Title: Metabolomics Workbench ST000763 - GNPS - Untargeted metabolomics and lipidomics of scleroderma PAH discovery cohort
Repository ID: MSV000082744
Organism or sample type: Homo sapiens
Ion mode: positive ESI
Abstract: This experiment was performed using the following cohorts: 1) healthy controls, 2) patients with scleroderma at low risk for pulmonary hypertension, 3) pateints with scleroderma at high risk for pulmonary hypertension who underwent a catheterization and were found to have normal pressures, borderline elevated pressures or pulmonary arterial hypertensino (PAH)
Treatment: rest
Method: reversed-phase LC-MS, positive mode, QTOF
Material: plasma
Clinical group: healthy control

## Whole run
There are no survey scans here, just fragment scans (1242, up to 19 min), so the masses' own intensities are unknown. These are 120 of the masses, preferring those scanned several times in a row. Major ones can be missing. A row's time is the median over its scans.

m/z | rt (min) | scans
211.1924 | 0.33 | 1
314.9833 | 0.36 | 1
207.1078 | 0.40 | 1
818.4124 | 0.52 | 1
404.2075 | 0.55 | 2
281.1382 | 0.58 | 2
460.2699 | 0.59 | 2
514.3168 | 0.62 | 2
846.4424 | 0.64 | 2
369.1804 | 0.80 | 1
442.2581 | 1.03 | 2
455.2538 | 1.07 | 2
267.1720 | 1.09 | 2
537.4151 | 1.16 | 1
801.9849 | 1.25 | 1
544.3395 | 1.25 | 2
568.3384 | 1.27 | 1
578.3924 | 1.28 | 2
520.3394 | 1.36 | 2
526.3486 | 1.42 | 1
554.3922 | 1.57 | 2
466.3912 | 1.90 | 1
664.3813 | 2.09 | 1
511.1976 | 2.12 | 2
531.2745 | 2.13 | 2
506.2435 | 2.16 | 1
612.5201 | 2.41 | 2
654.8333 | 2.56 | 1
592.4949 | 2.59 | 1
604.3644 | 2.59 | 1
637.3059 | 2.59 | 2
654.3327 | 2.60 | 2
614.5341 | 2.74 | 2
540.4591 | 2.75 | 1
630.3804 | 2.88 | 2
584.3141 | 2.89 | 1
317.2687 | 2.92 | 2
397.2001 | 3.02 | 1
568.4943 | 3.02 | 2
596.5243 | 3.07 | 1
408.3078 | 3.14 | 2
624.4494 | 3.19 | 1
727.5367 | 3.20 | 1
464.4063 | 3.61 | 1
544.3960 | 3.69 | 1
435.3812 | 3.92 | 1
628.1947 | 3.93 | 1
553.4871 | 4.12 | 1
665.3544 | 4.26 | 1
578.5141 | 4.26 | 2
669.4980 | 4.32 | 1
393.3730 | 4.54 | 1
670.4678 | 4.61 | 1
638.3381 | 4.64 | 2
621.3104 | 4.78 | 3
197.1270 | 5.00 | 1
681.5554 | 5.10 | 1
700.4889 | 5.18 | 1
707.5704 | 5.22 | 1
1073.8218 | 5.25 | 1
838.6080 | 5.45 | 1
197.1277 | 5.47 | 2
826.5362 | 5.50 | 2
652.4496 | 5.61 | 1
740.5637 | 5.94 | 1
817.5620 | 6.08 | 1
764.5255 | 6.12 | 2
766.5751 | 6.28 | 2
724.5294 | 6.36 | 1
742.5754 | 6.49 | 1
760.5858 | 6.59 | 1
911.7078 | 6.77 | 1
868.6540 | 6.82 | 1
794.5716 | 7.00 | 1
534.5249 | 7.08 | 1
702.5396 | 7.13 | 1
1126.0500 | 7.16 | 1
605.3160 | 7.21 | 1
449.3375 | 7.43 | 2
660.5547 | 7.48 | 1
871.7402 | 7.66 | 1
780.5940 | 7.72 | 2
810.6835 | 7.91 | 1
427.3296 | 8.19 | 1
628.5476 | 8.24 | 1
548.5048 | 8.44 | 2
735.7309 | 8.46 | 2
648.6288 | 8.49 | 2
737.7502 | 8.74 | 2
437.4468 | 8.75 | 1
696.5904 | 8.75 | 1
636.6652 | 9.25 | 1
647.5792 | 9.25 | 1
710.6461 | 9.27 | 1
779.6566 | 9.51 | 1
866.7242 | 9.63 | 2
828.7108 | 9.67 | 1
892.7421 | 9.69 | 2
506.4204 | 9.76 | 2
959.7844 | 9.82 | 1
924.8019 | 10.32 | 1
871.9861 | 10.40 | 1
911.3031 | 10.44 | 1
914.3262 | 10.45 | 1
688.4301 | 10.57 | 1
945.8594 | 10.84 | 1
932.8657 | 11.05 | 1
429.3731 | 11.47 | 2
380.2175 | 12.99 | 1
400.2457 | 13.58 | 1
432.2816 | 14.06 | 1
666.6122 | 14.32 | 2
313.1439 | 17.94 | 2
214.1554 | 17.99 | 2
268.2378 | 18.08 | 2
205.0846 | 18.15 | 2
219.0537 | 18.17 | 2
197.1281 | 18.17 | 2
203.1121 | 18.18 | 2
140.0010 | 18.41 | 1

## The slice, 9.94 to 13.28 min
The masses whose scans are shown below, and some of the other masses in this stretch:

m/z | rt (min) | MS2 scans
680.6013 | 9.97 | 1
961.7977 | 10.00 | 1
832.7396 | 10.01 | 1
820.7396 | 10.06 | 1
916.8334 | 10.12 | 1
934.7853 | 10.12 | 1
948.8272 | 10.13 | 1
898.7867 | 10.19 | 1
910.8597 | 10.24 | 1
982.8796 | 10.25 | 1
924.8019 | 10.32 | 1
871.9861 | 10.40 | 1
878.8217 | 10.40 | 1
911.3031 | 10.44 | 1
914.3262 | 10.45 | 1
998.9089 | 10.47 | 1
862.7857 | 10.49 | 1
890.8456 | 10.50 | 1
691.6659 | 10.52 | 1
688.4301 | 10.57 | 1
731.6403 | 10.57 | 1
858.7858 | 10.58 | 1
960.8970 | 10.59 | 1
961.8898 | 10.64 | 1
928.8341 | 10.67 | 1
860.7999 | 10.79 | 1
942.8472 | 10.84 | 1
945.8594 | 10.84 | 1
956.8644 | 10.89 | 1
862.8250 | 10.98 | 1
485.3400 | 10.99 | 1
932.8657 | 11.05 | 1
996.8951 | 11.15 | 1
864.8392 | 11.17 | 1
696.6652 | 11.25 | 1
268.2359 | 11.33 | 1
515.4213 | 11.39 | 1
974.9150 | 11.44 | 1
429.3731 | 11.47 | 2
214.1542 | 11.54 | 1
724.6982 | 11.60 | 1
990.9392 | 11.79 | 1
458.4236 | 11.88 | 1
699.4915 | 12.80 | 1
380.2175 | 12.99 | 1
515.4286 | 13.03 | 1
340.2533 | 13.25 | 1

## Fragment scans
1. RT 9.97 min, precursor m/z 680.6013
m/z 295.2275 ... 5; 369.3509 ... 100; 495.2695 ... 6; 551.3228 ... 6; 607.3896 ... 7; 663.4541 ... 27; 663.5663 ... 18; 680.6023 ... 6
C45H78NO3+; most likely C45H74O3 as [M+NH4]+. No structure assigned. Estimated probability 1.00. Class: Steroids and steroid derivatives.
Annotated peaks:
- 680.6023 C45H78NO3+ (precursor)
- 369.3509 C27H45+
- 295.2275 C18H31O3+

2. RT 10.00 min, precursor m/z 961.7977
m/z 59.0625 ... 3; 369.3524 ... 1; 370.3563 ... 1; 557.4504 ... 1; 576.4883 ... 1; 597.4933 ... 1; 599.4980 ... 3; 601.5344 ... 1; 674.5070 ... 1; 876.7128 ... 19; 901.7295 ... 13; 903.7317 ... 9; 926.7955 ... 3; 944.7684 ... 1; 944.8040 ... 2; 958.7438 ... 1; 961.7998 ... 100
Tentative composition C61H105N2O6+. Another ion of the same compound would help confirm this.

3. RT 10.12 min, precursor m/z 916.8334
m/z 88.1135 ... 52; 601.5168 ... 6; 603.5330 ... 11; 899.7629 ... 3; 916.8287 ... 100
Ion formula C58H110NO6+; adduct and structure open. This scan alone may not settle the call.

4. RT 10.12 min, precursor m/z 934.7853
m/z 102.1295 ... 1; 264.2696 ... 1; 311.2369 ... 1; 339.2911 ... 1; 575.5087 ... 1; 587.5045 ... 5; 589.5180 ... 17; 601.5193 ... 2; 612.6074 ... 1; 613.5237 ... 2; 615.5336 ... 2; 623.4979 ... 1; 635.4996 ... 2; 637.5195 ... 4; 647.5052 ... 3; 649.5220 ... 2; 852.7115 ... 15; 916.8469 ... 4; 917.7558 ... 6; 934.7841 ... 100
Ion formula C60H104NO6+; adduct and structure open. Estimated probability 0.99. Class: Glycerolipids.
Annotated peaks:
- 934.7841 C60H104NO6+ (precursor)
- 852.7115 C54H94NO6+ (C6H10 lost)
- 649.5220 C43H69O4+
- 647.5052 C43H67O4+
- 637.5195 C42H69O4+
- 615.5336 C40H71O4+
- 613.5237 C43H67NO+•
- 612.6074 C42H78NO+
- 601.5193 C39H69O4+
- 589.5180 C38H69O4+
- 587.5045 C38H67O4+
- 311.2369 C22H31O+

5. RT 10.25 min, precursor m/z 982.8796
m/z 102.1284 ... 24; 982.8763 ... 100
Tentative composition C63H116NO6+. This scan alone may not settle the call. Estimated probability 0.80.

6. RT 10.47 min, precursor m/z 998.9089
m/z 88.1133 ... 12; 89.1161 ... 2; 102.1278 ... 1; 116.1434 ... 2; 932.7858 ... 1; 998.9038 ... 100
Small ions: 116.1434 C7H18N+, 102.1278 C6H16N+.

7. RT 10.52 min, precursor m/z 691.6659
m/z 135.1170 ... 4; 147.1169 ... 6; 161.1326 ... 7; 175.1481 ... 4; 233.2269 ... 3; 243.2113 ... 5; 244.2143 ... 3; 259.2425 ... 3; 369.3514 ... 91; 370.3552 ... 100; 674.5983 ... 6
Small ions: 161.1326 C12H17+, 147.1169 C11H15+.

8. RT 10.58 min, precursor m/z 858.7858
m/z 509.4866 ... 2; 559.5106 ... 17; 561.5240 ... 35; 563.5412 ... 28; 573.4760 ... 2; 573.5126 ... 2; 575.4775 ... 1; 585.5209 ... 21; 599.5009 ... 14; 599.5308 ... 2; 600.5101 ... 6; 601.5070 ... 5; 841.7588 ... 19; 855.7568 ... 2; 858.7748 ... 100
Tentative composition C55H104NO5+.
Annotated peaks:
- 600.5101 C39H68O4+•
- 563.5412 C37H71O3+
- 561.5240 C37H69O3+
- 559.5106 C37H67O3+

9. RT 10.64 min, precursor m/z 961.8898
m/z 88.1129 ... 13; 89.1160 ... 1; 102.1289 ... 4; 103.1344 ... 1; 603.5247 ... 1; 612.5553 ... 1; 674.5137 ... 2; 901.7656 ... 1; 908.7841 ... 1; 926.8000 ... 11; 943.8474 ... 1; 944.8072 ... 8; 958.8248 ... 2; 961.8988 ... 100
Tentative composition C60H117N2O6+. Another ion of the same compound would help confirm this.

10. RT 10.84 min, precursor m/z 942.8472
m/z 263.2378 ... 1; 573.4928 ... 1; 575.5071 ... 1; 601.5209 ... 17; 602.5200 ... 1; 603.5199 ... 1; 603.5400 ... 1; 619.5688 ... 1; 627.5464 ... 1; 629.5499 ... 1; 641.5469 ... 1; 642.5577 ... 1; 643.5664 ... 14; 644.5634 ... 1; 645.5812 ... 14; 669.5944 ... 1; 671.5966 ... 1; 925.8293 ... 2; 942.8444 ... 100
Level 3: TG 57:4 | C60H108O6 | [M+NH4]+.
Annotated peaks:
- 942.8444 C60H112NO6+ (precursor)
- 671.5966 C44H79O4+
- 645.5812 C42H77O4+
- 644.5634 C41H74NO4+
- 643.5664 C42H75O4+
- 629.5499 C41H73O4+
- 619.5688 C40H75O4+
- 601.5209 C39H69O4+
- 575.5071 C37H67O4+
- 263.2378 C18H31O+

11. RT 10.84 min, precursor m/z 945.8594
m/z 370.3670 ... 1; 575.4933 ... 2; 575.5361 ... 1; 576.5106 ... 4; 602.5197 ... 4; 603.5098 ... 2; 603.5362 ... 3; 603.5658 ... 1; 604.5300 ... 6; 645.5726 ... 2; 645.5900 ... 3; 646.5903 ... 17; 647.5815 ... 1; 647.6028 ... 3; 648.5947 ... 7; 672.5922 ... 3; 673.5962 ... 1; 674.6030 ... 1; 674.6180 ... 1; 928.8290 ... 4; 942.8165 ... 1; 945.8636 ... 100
Ion formula C59H113N2O6+; adduct and structure open. Another ion of the same compound would help confirm this. Estimated probability 0.97.
Annotated peaks:
- 945.8636 C59H113N2O6+ (precursor)
- 672.5922 C43H78NO4+
- 648.5947 C41H78NO4+
- 645.5726 C41H75NO4+•
- 604.5300 C38H70NO4+
- 603.5658 C35H75N2O5+
- 603.5362 C39H71O4+
- 603.5098 C37H67N2O4+
- 575.5361 C33H71N2O5+
- 575.4933 C36H65NO4+•
- 370.3670 C23H48NO2+

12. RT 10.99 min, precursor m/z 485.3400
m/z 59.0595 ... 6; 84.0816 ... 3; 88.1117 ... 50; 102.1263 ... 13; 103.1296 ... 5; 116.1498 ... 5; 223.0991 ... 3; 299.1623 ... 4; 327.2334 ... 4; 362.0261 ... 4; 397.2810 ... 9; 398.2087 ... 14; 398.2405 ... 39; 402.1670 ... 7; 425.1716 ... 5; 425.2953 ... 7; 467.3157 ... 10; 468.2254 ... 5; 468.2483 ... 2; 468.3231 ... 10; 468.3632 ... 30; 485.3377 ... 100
Small ions: 88.1117 C5H14N+, 84.0816 C5H10N+.

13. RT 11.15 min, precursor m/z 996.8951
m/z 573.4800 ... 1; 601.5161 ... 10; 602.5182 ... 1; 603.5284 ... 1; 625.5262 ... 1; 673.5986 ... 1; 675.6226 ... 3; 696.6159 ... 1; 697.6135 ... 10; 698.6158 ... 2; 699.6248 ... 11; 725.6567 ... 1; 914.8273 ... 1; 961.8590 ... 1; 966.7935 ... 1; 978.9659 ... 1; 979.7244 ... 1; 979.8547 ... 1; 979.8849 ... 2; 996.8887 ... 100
Level 3: TG 61:5 | C64H114O6 | [M+NH4]+.
Annotated peaks:
- 996.8887 C64H118NO6+ (precursor)
- 961.8590 C64H113O5+ (H2O + NH3 lost)
- 697.6135 C46H81O4+
- 696.6159 C42H82NO6+

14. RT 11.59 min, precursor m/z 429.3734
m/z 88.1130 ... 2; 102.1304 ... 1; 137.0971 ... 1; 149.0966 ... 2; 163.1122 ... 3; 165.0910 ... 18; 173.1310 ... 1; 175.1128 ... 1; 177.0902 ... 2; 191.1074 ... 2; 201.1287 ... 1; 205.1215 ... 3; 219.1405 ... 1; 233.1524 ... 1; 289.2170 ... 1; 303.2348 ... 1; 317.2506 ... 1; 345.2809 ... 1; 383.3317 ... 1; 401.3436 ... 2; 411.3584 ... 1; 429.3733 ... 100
Ion formula C29H49O2+; adduct and structure open. Estimated probability 0.99.
Candidates, with the chance of each:
- Cc1c(C)c2c(c(C)c1O)C=CC(C)(CCCC(C)CCCC(C)CCCC(C)C)O2 as [M+H]+: 0.12
- Tocopherylquinone, CC1=C(C)C(=O)C(CCC(C)(O)CCCC(C)CCCC(C)CCCC(C)C)=C(C)C1=O as [M+H-H2O]+: 0.09
- Cc1c(C)c2c(c(C)c1O)CCC(C)(CCCC(C)CCCC(C)CCCC(C)(C)O)O2 as [M+H-H2O]+: 0.04
- 13-hydroxy-alpha-tocopherol, Cc1c(C)c2c(c(C)c1O)CCC(C)(CCCC(C)CCCC(C)CCCC(C)CO)O2 as [M+H-H2O]+: 0.03
- other: 0.72
Annotated peaks:
- 429.3733 C29H49O2+ (precursor)
- 401.3436 C27H45O2+ (C2H4 lost)
- 289.2170 C19H29O2+ (C10H20 lost)
- 201.1287 C14H17O+
- 191.1074 C12H15O2+
- 175.1128 C12H15O+
- 165.0910 C10H13O2+
- 163.1122 C11H15O+
- 149.0966 C10H13O+
- 137.0971 C9H13O+

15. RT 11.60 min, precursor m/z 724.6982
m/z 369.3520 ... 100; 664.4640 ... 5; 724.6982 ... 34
Fragments are those of a cholesteryl ester. Mass fits CE 22:1, C49H86O2, as [M+NH4]+.
Annotated peaks:
- 724.6982 C49H90NO2+ (precursor)
- 369.3520 C27H45+

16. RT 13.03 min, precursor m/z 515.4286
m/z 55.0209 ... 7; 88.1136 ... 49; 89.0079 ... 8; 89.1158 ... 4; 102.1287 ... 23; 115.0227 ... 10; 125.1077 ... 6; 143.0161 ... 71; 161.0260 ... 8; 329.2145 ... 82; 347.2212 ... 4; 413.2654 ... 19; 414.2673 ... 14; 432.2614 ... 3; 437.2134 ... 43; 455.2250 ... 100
Small ions: 125.1077 C7H13N2+, 102.1287 C6H16N+.

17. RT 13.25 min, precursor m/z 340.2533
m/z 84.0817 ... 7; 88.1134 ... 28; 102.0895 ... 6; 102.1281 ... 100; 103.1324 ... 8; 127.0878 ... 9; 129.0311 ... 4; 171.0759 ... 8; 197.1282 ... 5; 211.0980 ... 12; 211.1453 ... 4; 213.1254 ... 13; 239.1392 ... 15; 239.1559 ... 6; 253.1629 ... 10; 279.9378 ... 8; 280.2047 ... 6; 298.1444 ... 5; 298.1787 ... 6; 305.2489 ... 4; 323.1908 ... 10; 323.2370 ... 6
Small ions: 102.1281 C6H16N+, 84.0817 C5H10N+.

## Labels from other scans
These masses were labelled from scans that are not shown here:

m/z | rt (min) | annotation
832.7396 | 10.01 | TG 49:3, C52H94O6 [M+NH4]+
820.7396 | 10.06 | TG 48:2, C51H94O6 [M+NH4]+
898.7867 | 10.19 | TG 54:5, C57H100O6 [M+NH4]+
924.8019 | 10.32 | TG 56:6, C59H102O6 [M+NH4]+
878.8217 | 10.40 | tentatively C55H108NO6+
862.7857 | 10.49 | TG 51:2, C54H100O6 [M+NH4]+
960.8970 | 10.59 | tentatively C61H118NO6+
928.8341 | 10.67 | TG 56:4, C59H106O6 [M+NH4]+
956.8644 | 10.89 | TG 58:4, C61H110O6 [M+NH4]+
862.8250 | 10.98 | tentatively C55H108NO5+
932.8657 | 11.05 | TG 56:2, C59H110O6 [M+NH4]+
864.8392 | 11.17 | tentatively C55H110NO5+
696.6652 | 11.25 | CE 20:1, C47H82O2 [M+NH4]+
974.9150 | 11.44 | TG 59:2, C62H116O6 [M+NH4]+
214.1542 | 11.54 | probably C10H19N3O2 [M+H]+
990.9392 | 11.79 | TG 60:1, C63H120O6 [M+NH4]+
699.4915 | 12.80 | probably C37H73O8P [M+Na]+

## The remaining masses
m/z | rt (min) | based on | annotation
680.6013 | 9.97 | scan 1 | probably C45H74O3 [M+NH4]+
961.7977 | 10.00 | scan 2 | tentatively C61H105N2O6+
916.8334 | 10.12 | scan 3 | probably C58H110NO6+
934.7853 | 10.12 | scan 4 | C60H104NO6+
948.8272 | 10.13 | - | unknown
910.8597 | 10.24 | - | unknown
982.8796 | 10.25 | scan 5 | tentatively C63H116NO6+
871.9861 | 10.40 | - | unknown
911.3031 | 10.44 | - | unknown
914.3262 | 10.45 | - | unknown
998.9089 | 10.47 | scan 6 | unknown
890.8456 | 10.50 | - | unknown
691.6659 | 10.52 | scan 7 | unknown
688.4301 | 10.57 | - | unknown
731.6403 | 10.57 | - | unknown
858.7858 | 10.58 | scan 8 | tentatively C55H104NO5+
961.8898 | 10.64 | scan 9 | tentatively C60H117N2O6+
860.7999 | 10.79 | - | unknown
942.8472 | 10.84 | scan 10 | TG 57:4, C60H108O6 [M+NH4]+
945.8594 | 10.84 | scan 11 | probably C59H113N2O6+
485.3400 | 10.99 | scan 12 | unknown
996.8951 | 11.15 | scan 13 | TG 61:5, C64H114O6 [M+NH4]+
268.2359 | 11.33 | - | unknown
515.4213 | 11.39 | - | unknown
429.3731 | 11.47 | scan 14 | C29H49O2+
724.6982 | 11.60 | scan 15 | CE 22:1, C49H86O2 [M+NH4]+
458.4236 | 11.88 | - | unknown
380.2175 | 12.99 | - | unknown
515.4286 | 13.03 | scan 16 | unknown
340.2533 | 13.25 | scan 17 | unknown